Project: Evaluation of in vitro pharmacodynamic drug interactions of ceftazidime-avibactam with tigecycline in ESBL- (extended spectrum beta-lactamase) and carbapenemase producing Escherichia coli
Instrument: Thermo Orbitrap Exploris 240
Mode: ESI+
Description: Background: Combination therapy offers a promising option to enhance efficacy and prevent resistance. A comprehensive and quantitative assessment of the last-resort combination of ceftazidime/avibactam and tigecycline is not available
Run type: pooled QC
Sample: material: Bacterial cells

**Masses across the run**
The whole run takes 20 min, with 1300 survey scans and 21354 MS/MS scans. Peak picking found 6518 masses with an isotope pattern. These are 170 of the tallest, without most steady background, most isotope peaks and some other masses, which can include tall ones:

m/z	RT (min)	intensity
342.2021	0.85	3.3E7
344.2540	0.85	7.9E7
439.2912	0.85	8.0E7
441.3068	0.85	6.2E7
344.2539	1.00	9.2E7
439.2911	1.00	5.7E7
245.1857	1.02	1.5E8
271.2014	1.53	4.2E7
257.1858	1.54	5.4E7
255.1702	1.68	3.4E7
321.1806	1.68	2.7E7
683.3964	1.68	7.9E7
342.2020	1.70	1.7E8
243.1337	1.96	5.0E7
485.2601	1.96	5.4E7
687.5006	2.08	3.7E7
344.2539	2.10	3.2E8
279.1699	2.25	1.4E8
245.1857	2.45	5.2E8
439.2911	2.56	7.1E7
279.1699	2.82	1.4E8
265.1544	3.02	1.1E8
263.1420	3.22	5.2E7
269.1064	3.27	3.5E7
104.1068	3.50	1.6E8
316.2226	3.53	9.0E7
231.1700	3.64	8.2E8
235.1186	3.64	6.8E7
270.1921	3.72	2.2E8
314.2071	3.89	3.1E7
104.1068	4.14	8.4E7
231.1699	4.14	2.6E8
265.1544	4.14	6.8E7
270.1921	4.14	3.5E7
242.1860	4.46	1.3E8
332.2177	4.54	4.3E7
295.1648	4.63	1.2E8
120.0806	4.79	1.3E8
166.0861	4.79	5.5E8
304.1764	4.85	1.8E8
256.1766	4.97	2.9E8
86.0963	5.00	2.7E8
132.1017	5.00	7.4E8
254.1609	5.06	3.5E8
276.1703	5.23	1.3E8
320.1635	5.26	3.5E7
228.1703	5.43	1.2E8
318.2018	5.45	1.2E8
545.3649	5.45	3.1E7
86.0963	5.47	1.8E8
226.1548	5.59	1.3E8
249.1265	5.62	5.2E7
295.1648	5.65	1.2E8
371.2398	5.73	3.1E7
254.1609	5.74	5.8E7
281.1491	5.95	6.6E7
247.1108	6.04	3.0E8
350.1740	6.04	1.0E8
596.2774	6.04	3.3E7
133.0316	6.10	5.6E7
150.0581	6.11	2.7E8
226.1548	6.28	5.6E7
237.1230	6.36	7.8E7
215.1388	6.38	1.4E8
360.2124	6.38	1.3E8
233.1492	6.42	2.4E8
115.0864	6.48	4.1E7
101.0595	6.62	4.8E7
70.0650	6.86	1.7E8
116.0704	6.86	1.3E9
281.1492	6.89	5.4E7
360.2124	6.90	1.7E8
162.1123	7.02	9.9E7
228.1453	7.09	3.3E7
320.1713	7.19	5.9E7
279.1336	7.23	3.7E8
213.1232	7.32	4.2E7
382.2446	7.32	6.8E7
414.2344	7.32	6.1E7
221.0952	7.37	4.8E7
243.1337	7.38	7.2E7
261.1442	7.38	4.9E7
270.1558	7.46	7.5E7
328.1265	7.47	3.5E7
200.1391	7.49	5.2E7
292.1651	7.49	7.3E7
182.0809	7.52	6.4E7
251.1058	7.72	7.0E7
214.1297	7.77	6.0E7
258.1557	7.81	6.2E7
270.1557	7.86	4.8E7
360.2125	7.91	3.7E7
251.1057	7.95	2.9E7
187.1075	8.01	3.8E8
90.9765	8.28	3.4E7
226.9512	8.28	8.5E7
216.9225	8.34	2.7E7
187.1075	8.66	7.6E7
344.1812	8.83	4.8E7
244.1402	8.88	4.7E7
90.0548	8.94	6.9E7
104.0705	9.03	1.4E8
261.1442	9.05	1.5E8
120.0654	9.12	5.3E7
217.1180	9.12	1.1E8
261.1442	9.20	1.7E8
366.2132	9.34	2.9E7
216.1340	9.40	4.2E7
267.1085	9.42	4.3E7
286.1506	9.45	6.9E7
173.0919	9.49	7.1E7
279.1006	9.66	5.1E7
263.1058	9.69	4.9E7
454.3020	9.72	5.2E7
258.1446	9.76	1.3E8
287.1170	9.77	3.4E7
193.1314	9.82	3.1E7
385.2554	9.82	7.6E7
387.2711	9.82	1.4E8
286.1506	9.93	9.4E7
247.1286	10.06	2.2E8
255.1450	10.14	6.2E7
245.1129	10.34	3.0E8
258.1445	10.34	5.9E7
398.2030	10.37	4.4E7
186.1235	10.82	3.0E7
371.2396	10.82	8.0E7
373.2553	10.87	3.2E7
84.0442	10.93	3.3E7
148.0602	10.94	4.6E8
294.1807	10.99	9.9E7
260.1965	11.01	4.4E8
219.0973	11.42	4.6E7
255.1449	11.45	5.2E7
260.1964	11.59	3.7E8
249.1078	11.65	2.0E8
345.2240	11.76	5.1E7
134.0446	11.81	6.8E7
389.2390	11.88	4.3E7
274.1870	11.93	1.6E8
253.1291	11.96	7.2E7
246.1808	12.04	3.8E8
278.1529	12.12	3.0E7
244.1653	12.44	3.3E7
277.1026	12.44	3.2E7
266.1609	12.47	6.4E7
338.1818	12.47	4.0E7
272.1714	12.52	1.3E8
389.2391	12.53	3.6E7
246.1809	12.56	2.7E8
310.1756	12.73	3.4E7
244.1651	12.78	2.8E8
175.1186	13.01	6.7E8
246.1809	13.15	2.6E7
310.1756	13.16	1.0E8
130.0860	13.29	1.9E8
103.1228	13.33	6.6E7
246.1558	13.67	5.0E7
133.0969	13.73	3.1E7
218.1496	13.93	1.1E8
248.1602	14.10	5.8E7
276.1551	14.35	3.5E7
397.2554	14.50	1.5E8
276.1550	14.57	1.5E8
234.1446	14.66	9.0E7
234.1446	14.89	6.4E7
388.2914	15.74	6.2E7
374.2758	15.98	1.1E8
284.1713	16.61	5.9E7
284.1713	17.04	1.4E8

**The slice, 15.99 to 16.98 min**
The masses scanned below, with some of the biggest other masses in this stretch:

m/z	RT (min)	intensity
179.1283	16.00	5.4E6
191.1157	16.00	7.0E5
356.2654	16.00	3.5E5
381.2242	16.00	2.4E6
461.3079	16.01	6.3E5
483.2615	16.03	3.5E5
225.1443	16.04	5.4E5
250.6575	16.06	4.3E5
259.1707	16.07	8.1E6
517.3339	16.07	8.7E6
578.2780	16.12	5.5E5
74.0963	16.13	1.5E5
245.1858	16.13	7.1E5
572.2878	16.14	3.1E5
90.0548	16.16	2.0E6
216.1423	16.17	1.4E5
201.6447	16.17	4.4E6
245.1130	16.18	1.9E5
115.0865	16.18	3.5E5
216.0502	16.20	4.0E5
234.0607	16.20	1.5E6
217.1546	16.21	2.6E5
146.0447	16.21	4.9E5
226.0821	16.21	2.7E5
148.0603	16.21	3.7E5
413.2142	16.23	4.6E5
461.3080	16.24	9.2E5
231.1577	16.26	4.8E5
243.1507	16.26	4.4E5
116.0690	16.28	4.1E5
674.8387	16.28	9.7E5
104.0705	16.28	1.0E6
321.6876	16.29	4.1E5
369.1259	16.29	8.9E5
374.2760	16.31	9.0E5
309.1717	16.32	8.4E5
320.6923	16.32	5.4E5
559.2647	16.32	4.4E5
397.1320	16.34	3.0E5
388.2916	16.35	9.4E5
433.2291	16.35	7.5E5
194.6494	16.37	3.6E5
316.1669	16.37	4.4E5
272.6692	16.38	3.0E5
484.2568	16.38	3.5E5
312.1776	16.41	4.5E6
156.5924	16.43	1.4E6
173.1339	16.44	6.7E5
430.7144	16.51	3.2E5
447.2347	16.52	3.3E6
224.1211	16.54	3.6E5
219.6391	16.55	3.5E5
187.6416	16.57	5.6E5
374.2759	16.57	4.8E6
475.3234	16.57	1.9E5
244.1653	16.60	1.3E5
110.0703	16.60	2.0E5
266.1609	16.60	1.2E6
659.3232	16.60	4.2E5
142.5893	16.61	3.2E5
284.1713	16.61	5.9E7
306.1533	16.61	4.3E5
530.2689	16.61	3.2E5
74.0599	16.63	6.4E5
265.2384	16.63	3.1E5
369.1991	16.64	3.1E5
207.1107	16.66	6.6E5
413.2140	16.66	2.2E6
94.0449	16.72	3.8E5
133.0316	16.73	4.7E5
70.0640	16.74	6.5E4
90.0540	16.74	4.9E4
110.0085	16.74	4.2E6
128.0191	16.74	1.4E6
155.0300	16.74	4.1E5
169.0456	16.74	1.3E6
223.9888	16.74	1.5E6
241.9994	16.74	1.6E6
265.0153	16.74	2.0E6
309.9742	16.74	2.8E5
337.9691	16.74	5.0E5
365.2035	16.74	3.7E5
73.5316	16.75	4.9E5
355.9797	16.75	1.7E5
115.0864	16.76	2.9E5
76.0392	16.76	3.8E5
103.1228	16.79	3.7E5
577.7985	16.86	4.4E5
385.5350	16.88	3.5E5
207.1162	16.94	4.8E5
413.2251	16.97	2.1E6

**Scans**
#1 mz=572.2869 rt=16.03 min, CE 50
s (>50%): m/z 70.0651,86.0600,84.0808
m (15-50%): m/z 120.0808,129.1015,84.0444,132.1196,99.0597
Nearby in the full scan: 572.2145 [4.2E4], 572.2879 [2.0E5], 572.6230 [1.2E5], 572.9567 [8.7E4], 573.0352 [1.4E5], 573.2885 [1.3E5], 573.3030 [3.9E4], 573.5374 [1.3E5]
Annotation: By mass alone: 120.0808 C8H10N+, 86.0600 C4H8NO+, 84.0808 C5H10N+, 84.0444 C4H6NO+, 70.0651 C4H8N+. Commonly read as 120.0808 (phenylalanine immonium), 84.0808 (lysine or pipecolate immonium), 84.0444 (glutamate or glutamine fragment), though other structures fit.

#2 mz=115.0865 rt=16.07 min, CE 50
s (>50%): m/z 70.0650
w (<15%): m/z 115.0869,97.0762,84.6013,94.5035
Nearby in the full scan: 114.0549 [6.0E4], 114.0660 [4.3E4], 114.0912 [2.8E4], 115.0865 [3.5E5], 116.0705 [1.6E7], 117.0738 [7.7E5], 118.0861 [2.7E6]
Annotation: Ion formula C5H11N2O+; adduct and structure open. (p = 1.00).
Ranked candidates: 3-aminopiperidin-2-one, NC1CCCNC1=O as [M+H]+ 0.27; Ornithine, NCCCC(N)C(=O)O as [M+H-H2O]+ 0.27; prolinamide, NC(=O)C1CCCN1 as [M+H]+ 0.07; other 0.39
Assigned peaks: 70.0650 C4H8N+ loss of CH3NO; 97.0762 C5H9N2+ loss of H2O; 115.0869 precursor

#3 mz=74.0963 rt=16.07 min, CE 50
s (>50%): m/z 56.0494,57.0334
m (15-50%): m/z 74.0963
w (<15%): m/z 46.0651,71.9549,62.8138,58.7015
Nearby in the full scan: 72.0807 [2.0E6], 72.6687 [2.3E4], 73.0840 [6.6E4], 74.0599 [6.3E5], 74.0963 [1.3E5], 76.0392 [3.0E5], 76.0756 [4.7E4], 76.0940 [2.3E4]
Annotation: Best ion formula, uncertain: C4H12N+. The spectrum may be mixed.

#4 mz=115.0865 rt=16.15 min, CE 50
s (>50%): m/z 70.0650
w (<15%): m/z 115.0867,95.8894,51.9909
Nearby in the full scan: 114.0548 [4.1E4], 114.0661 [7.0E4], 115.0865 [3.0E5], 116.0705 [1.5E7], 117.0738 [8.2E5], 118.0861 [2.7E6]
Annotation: C5H11N2O+; most likely C5H10N2O as [M+H]+. No structure assigned. (p = 0.83).
Ranked candidates for C5H10N2O [M+H]+: prolinamide, NC(=O)C1CCCN1 0.32; other 0.68
Assigned peaks: 70.0650 C4H8N+ loss of CH3NO; 115.0867 precursor

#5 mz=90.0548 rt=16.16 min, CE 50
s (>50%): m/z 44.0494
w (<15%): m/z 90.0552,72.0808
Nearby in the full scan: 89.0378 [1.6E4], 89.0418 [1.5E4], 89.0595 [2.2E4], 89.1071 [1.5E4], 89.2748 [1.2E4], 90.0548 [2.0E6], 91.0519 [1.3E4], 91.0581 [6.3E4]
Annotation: [M+H]+ of C3H7NO2; best candidate, uncertain: Alanine, CC(N)C(=O)O. (p = 0.51). Class: Carboxylic acids and derivatives.
Ranked candidates for C3H7NO2 [M+H]+: Alanine, CC(N)C(=O)O 0.51; Sarcosine, CNCC(=O)O 0.13; other 0.36
Assigned peaks: 44.0494 C2H6N+ loss of CH2O2; 90.0552 precursor

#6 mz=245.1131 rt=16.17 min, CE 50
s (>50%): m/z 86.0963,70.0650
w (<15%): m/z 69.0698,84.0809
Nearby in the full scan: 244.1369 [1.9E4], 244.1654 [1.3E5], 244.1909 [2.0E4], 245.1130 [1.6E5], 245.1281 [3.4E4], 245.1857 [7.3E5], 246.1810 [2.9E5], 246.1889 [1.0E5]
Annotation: Best ion formula, uncertain: C10H17N2O5+. (p = 0.63) The spectrum may be mixed.
Ranked candidates for C10H16N2O5 [M+H]+: Prolylglutamic acid, O=C(O)CCC(NC(=O)C1CCCN1)C(=O)O 0.13; Glu-Pro, NC(CCC(=O)O)C(=O)N1CCCC1C(=O)O 0.03; other 0.84
Assigned peaks: 69.0698 C5H9+ loss of C5H8N2O5; 70.0650 C4H8N+ loss of C6H9NO5; 84.0809 C5H10N+ loss of C5H7NO5; 86.0963 C5H12N+ loss of C5H5NO5

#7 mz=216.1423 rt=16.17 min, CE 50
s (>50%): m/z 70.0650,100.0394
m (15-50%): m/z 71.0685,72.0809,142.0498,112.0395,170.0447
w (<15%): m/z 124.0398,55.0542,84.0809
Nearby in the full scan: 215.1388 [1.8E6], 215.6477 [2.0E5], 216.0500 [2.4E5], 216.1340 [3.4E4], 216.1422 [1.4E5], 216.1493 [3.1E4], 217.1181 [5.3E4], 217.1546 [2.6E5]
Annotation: Best ion formula, uncertain: C10H19N2O3+. The selected precursor is its M+1 isotope peak. (p = 0.82) The spectrum may be mixed.

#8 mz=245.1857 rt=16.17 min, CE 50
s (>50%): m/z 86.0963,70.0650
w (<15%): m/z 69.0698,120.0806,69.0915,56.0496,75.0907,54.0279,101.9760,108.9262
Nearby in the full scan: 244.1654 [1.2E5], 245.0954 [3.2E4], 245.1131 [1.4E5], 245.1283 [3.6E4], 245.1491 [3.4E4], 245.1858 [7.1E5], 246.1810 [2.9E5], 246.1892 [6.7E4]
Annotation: [M+H]+ of C12H24N2O3; a weak lead is H-Leu-Ile-OH, CCC(C)C(NC(=O)C(N)CC(C)C)C(=O)O or something close to it. (p = 0.57). Class: Carboxylic acids and derivatives.
Assigned peaks: 69.0698 C5H9+ loss of C7H16N2O3; 70.0650 C4H8N+ loss of C8H17NO3; 86.0963 C5H12N+ loss of C7H13NO3; 120.0806 C8H10N+

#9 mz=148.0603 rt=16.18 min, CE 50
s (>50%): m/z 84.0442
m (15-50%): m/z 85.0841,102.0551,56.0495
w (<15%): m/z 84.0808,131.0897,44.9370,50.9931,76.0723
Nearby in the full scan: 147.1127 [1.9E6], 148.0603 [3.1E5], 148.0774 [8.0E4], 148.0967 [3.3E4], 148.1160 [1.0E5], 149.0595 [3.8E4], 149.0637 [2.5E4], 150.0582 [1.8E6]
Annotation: [M+H]+ of C5H9NO4, probably glutamic acid, NC(CCC(=O)O)C(=O)O. (p = 0.89). Class: Carboxylic acids and derivatives.
Ranked candidates for C5H9NO4 [M+H]+: glutamic acid, NC(CCC(=O)O)C(=O)O 0.89; other 0.11
Assigned peaks: 56.0495 C3H6N+ loss of C2H4O4; 84.0442 C4H6NO+ loss of CH2O2 + H2O; 102.0551 C4H8NO2+ loss of CH2O2

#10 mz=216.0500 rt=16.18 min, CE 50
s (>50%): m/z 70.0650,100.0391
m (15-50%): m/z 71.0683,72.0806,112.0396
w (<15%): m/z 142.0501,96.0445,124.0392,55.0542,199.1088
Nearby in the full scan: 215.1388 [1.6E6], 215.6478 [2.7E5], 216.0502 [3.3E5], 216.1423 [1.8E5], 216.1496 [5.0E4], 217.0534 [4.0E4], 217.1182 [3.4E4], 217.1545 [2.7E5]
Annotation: Best ion formula, uncertain: C8H10NO6+. (p = 0.53) The spectrum may be mixed.
Ranked candidates for C8H9NO6 [M+H]+: 2-(2,5-dihydroxypyrrol-1-yl)butanedioic acid, O=C(O)CC(C(=O)O)n1c(O)ccc1O 0.20; other 0.80
Assigned peaks: 55.0542 C4H7+ loss of C4H3NO6; 70.0650 C4H8N+ loss of C4H2O6; 96.0445 C5H6NO+ loss of C3H4O5; 100.0391 C4H6NO2+ loss of C4H4O4; 112.0396 C5H6NO2+ loss of C3H4O4; 124.0392 C6H6NO2+ loss of C2H4O4; 142.0501 C6H8NO3+ loss of C2H2O3

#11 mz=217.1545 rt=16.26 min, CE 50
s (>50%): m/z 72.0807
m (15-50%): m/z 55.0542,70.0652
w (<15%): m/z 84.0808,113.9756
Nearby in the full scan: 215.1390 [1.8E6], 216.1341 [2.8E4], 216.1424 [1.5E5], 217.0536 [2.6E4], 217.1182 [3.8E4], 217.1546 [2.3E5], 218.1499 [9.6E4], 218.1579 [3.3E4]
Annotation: C10H21N2O3+; most likely C10H20N2O3 as [M+H]+. No structure assigned. (p = 0.87).
Ranked candidates for C10H20N2O3 [M+H]+: Valylvaline, CC(C)C(N)C(=O)NC(C(=O)O)C(C)C 0.13; other 0.87
Assigned peaks: 55.0542 C4H7+ loss of C6H14N2O3; 70.0652 C4H8N+ loss of C6H13NO3; 72.0807 C4H10N+ loss of C6H11NO3; 84.0808 C5H10N+ loss of C5H11NO3

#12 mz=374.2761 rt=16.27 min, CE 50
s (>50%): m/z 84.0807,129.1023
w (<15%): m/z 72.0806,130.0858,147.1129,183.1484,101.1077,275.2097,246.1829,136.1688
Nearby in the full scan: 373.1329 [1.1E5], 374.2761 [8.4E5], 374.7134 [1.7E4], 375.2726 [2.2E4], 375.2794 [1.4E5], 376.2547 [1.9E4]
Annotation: [M+H]+ of C17H35N5O4; a weak lead is lysylvalyllysine, CC(C)C(NC(=O)C(N)CCCCN)C(=O)NC(CCCCN)C(=O)O or something close to it. (p = 0.52).
Assigned peaks: 72.0806 C4H10N+; 84.0807 C5H10N+; 129.1023 C6H13N2O+; 130.0858 C6H12NO2+; 147.1129 C6H15N2O2+; 183.1484 C10H19N2O+ loss of C7H17N3O3

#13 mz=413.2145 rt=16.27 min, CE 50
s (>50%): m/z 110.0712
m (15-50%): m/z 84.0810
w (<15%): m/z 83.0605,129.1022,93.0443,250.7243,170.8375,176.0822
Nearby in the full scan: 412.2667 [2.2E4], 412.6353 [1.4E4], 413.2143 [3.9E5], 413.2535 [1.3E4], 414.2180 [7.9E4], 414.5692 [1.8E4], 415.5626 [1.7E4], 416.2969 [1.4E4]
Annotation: [M+H]+ of C17H28N6O6; a weak lead is NCCCCC(NC(=O)C(N)Cc1cnc[nH]1)C(=O)NC(CCC(=O)O)C(=O)O or something close to it. (p = 0.59).
Assigned peaks: 83.0605 C4H7N2+; 84.0810 C5H10N+; 93.0443 C5H5N2+; 110.0712 C5H8N3+; 129.1022 C6H13N2O+; 176.0822 C9H10N3O+

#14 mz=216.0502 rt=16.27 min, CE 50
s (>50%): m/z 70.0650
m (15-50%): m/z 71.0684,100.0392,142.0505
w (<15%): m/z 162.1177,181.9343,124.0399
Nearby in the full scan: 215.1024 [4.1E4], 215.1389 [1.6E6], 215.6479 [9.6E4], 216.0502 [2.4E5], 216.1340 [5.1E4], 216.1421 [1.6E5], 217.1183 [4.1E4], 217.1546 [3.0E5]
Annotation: Best ion formula, uncertain: C8H10NO6+. (p = 0.53) The spectrum may be mixed.
Ranked candidates for C8H9NO6 [M+H]+: 2-(2,5-dihydroxypyrrol-1-yl)butanedioic acid, O=C(O)CC(C(=O)O)n1c(O)ccc1O 0.21; other 0.79
Assigned peaks: 70.0650 C4H8N+ loss of C4H2O6; 100.0392 C4H6NO2+ loss of C4H4O4; 124.0399 C6H6NO2+ loss of C2H4O4; 142.0505 C6H8NO3+ loss of C2H2O3

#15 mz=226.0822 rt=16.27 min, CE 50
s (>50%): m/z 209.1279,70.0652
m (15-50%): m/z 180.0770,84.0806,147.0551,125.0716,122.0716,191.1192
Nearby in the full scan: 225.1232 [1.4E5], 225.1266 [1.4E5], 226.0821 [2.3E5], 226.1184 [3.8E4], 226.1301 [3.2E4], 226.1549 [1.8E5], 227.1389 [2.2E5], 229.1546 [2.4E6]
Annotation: Best ion formula, uncertain: C9H12N3O4+. (p = 0.50) The spectrum may be mixed.
Assigned peaks: 70.0652 C4H8N+ loss of C5H4N2O4; 84.0806 C5H10N+ loss of C4H2N2O4; 122.0716 C6H8N3+ loss of C3H4O4; 125.0716 C6H9N2O+ loss of C3H3NO3; 147.0551 C8H7N2O+ loss of CH5NO3; 180.0770 C8H10N3O2+ loss of CH2O2

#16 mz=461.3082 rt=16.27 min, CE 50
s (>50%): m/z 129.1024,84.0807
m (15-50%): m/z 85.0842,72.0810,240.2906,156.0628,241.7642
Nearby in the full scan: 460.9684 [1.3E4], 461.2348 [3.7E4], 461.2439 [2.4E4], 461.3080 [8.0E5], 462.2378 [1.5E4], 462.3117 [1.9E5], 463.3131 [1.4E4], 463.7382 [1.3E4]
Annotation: Ion formula C20H41N6O6+; adduct and structure open. (p = 0.98). Class: Polypeptides. A better scan would help confirm this.
Assigned peaks: 72.0810 C4H10N+; 84.0807 C5H10N+; 129.1024 C6H13N2O+

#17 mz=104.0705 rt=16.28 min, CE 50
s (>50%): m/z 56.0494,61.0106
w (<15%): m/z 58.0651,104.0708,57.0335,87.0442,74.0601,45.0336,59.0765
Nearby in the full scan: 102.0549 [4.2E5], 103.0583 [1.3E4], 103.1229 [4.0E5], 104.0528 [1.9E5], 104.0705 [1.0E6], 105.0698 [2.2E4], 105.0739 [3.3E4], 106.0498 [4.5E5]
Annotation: C4H10NO2+; most likely C4H9NO2 as [M+H]+. No structure assigned. (p = 0.86).
Ranked candidates for C4H9NO2 [M+H]+: (3-aminooxetan-3-yl)methanol, NC1(CO)COC1 0.11; other 0.89
Assigned peaks: 45.0336 C2H5O+ loss of C2H5NO; 56.0494 C3H6N+ loss of CH4O2; 57.0335 C3H5O+ loss of CH5NO; 58.0651 C3H8N+ loss of CH2O2; 74.0601 C3H8NO+ loss of CH2O; 87.0442 C4H7O2+ loss of NH3; 104.0708 precursor

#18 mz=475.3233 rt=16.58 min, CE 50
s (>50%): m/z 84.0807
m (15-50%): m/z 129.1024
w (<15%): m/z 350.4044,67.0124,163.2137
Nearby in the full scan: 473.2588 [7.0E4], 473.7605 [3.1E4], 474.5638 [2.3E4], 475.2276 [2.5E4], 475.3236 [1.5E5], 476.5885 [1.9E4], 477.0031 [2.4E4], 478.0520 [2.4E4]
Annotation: By mass alone: 129.1024 C6H13N2O+, 84.0807 C5H10N+. Commonly read as 84.0807 (lysine or pipecolate immonium), though other structures fit. Formula candidates: C21H43N6O6+ 0.16.

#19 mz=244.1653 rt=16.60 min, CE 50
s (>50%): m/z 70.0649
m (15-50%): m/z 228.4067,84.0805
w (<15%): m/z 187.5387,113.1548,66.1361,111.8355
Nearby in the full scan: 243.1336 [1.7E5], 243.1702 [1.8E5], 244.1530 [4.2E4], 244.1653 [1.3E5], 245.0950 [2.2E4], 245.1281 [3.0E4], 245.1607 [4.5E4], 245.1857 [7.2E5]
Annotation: C11H22N3O3+; most likely C11H21N3O3 as [M+H]+. No structure assigned. (p = 0.72).
Ranked candidates for C11H21N3O3 [M+H]+: prolyllysine, NCCCCC(NC(=O)C1CCCN1)C(=O)O 0.28; N6-Prolyl-Lysine, NC(CCCCNC(=O)C1CCCN1)C(=O)O 0.05; other 0.67
Assigned peaks: 70.0649 C4H8N+ loss of C7H14N2O3; 84.0805 C5H10N+ loss of C6H12N2O3

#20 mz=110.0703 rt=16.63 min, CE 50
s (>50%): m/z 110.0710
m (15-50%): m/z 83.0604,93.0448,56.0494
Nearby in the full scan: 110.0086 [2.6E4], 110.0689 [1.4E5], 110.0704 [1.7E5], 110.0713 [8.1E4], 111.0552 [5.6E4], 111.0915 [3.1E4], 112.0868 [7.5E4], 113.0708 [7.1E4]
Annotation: C5H8N3+; most likely C5H7N3 as [M+H]+. No structure assigned. (p = 0.90) The spectrum may be mixed.
Ranked candidates for C5H7N3 [M+H]+: 3,4-diaminopyridine, N=c1cc[nH]cc1N 0.08; 2,3-Diaminopyridine, Nc1cccnc1N 0.06; other 0.86
Assigned peaks: 56.0494 C3H6N+ loss of C2H2N2; 83.0604 C4H7N2+ loss of HCN; 93.0448 C5H5N2+ loss of NH3; 110.0710 precursor

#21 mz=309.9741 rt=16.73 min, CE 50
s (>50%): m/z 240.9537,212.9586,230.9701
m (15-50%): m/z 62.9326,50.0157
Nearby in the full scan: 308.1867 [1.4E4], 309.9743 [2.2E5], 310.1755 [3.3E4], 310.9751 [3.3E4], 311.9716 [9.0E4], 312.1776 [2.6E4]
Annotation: Reads as inorganic or metal-containing ion. (p = 0.65)

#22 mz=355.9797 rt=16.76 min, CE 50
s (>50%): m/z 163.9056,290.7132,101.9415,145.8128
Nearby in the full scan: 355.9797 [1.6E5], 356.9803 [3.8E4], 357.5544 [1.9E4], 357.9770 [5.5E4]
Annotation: Reads as inorganic or metal-containing ion. (p = 0.65)

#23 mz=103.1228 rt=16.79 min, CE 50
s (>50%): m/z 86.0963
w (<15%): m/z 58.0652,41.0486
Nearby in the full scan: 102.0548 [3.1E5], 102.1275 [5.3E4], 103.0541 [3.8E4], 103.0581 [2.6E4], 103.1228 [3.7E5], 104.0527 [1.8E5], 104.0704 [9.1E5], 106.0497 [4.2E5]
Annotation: C5H15N2+; most likely C5H14N2 as [M+H]+. No structure assigned. (p = 0.89).
Ranked candidates for C5H14N2 [M+H]+: Cadaverine, NCCCCCN 0.37; Dimethylaminopropylamine, CN(C)CCCN 0.10; N-Isopropylethylenediamine, CC(C)NCCN 0.06; 2-methylbutane-1,1-diamine, CCC(C)C(N)N 0.04; other 0.43
Assigned peaks: 58.0652 C3H8N+ loss of C2H7N; 86.0963 C5H12N+ loss of NH3

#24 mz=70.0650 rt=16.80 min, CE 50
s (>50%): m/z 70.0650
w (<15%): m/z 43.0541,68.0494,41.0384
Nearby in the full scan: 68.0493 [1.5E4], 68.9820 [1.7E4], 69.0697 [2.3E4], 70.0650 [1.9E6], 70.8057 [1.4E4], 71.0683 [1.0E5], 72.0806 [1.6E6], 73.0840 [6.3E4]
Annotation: Ion formula C4H8N+; adduct and structure open. (p = 0.99).
Assigned peaks: 41.0384 C3H5+ loss of CH3N; 43.0541 C3H7+ loss of HCN; 70.0650 precursor

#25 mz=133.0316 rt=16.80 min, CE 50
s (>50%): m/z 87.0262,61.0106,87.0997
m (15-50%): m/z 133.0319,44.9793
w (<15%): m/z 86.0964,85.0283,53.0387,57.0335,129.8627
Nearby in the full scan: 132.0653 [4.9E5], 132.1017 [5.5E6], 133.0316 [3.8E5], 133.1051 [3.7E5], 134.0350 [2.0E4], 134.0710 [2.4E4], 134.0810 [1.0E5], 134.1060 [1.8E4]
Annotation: Mass differences fit CH2O2 to 87.0262. By mass alone: 85.0283 C4H5O2+, 57.0335 C3H5O+, 53.0387 C4H5+. The spectrum may be mixed.

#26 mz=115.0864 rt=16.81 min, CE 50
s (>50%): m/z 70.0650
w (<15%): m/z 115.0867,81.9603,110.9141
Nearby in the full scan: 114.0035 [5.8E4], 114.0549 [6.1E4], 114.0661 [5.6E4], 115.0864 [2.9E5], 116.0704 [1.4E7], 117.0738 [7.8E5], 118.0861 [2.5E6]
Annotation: C5H11N2O+; most likely C5H10N2O as [M+H]+. No structure assigned. (p = 0.83). Class: Carboxylic acids and derivatives.
Assigned peaks: 70.0650 C4H8N+ loss of CH3NO; 115.0867 precursor

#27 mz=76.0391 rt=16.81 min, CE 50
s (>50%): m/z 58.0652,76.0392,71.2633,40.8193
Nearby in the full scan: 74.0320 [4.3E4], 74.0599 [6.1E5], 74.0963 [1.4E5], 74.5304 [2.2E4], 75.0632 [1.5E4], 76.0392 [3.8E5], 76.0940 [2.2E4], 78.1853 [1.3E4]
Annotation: Best ion formula, uncertain: C2H6NO2+. A better scan would help confirm this. Some main peaks are unassigned, so the spectrum may be mixed.

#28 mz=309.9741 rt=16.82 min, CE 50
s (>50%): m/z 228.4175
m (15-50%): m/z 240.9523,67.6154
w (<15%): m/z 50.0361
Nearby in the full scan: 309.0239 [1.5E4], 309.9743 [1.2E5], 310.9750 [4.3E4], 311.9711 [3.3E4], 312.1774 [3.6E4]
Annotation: Reads as inorganic or metal-containing ion. A better scan would help confirm this. (p = 0.78)

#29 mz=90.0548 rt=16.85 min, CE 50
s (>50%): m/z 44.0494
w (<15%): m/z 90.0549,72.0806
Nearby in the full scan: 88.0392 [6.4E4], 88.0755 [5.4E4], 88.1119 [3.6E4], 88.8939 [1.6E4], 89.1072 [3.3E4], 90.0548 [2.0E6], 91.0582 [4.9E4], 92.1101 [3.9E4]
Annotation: [M+H]+ of C3H7NO2; best candidate, uncertain: Alanine, CC(N)C(=O)O. (p = 0.51). Class: Carboxylic acids and derivatives.
Ranked candidates for C3H7NO2 [M+H]+: Alanine, CC(N)C(=O)O 0.51; Sarcosine, CNCC(=O)O 0.13; other 0.36
Assigned peaks: 44.0494 C2H6N+ loss of CH2O2; 90.0549 precursor

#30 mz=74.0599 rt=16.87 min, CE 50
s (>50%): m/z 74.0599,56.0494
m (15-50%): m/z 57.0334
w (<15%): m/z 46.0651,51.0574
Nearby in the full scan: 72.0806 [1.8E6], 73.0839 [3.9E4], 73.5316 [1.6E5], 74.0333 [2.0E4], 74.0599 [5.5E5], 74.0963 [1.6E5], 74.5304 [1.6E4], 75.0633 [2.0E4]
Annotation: Ion formula C3H8NO+; adduct and structure open. Possibly formed in the source. (p = 1.00).
Assigned peaks: 46.0651 C2H8N+ loss of CO; 56.0494 C3H6N+ loss of H2O; 57.0334 C3H5O+ loss of NH3; 74.0599 precursor

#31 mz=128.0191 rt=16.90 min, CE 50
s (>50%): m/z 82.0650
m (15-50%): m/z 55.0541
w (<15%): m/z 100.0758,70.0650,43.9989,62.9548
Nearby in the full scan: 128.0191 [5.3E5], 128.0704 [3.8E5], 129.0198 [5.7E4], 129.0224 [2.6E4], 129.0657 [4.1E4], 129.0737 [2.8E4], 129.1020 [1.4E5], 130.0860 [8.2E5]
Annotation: No annotation.

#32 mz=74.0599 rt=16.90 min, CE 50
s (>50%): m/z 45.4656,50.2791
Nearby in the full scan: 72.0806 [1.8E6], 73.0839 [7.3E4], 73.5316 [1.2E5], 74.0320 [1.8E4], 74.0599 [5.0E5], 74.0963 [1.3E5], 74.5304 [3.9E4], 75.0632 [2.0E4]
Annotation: Ion formula C3H8NO+; adduct and structure open. A better scan would help confirm this. Some main peaks are unassigned, so the spectrum may be mixed.

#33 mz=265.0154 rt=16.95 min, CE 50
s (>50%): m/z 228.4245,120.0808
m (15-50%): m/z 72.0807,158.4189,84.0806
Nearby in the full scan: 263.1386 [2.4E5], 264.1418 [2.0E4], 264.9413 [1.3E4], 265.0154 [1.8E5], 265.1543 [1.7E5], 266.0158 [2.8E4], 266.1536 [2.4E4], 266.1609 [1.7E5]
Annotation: Reads as inorganic or metal-containing ion. A better scan would help confirm this. (p = 0.78) The spectrum may be mixed.

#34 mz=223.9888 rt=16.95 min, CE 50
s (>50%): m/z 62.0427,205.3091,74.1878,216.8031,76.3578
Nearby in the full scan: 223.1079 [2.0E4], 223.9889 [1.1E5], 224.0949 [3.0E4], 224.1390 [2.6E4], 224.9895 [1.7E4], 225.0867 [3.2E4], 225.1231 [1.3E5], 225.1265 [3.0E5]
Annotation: Reads as inorganic or metal-containing ion. A better scan would help confirm this. (p = 0.78)

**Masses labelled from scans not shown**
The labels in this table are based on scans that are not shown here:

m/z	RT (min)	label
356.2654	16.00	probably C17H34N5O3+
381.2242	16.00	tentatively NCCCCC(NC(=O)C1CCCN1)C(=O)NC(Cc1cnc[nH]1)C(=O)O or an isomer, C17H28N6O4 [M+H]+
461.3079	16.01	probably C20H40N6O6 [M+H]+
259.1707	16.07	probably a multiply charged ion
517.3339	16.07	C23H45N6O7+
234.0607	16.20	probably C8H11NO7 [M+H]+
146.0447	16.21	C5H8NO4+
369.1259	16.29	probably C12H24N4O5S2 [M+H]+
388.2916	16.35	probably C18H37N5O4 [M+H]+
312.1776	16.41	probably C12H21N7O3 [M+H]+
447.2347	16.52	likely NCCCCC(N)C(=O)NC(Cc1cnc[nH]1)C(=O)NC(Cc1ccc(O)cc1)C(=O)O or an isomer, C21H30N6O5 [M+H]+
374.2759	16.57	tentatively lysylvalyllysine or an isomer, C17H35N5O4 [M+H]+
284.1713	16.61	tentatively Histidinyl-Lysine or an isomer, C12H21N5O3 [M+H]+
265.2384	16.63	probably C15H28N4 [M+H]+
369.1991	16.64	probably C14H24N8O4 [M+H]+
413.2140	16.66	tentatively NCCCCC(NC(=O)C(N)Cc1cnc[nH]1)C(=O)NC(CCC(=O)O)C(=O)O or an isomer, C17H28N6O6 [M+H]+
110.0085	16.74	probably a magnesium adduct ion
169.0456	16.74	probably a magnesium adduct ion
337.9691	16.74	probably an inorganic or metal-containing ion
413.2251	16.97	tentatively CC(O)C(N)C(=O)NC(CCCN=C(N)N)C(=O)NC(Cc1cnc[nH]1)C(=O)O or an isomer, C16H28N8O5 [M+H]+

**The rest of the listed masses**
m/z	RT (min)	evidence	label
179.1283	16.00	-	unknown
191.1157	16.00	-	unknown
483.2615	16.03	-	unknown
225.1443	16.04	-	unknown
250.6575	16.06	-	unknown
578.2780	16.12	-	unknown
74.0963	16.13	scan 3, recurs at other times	tentatively C4H12N+ (the spectrum may be mixed) (perhaps background, or a peak's tail)
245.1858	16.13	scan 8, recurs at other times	tentatively H-Leu-Ile-OH or an isomer, C12H24N2O3 [M+H]+ (perhaps background, or a peak's tail)
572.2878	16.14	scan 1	unknown
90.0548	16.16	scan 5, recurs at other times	tentatively Alanine, C3H7NO2 [M+H]+ (perhaps background, or a peak's tail)
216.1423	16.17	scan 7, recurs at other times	perhaps an isotope peak of C10H19N2O3+ (perhaps background, or a peak's tail)
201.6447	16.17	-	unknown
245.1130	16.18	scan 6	tentatively C10H17N2O5+ (the spectrum may be mixed)
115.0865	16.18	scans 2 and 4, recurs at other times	probably C5H10N2O [M+H]+ (perhaps background, or a peak's tail)
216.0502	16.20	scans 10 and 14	tentatively C8H10NO6+ (the spectrum may be mixed)
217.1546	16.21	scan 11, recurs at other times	probably C10H20N2O3 [M+H]+ (perhaps background, or a peak's tail)
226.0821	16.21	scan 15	tentatively C9H12N3O4+ (the spectrum may be mixed)
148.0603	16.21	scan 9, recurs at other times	likely glutamic acid, C5H9NO4 [M+H]+ (perhaps background, or a peak's tail)
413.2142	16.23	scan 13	tentatively NCCCCC(NC(=O)C(N)Cc1cnc[nH]1)C(=O)NC(CCC(=O)O)C(=O)O or an isomer, C17H28N6O6 [M+H]+
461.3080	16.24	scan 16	probably C20H41N6O6+
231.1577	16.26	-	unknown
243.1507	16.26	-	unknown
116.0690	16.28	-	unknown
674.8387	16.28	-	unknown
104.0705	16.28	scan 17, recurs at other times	probably C4H9NO2 [M+H]+ (perhaps background, or a peak's tail)
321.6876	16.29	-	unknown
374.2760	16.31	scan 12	tentatively lysylvalyllysine or an isomer, C17H35N5O4 [M+H]+
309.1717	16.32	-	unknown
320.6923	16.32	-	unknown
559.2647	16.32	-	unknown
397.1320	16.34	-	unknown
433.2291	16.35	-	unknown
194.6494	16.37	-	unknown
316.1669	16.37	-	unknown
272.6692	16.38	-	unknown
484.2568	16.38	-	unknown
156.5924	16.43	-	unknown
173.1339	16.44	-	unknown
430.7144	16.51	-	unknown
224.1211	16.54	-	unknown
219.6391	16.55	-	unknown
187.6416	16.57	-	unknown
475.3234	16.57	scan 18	unknown
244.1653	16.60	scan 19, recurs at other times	probably C11H21N3O3 [M+H]+ (perhaps background, or a peak's tail)
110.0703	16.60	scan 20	probably C5H7N3 [M+H]+ (the spectrum may be mixed)
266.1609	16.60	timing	probably [M+H-H2O]+ of the molecule that gives 284.1713 (tentatively Histidinyl-Lysine or an isomer)
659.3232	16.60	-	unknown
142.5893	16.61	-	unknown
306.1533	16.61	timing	probably [M+Na]+ of the molecule that gives 284.1713 (tentatively Histidinyl-Lysine or an isomer)
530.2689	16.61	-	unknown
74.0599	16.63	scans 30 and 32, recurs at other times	C3H8NO+ (perhaps background, or a peak's tail)
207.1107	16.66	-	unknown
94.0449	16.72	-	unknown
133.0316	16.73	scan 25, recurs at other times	unknown (perhaps background, or a peak's tail)
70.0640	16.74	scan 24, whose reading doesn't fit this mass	unknown
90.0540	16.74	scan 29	tentatively Alanine, C3H7NO2 [M+H]+
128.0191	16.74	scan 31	unknown
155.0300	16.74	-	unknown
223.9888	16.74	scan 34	probably an inorganic or metal-containing ion
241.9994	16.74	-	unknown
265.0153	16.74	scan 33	probably an inorganic or metal-containing ion
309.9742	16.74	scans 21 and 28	probably an inorganic or metal-containing ion
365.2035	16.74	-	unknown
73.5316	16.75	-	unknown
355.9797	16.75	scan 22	probably an inorganic or metal-containing ion
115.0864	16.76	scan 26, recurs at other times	probably C5H10N2O [M+H]+ (perhaps background, or a peak's tail)
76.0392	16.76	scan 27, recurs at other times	tentatively C2H6NO2+ (the spectrum may be mixed) (perhaps background, or a peak's tail)
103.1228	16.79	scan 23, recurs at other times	probably C5H14N2 [M+H]+ (perhaps background, or a peak's tail)
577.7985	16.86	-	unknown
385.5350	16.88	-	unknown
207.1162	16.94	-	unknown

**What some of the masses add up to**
- At 16.61 min, 3 masses probably come from one molecule, tentatively Histidinyl-Lysine or an isomer (C12H21N5O3): 284.1713 [M+H]+, 306.1533 [M+Na]+ and 266.1609 [M+H-H2O]+.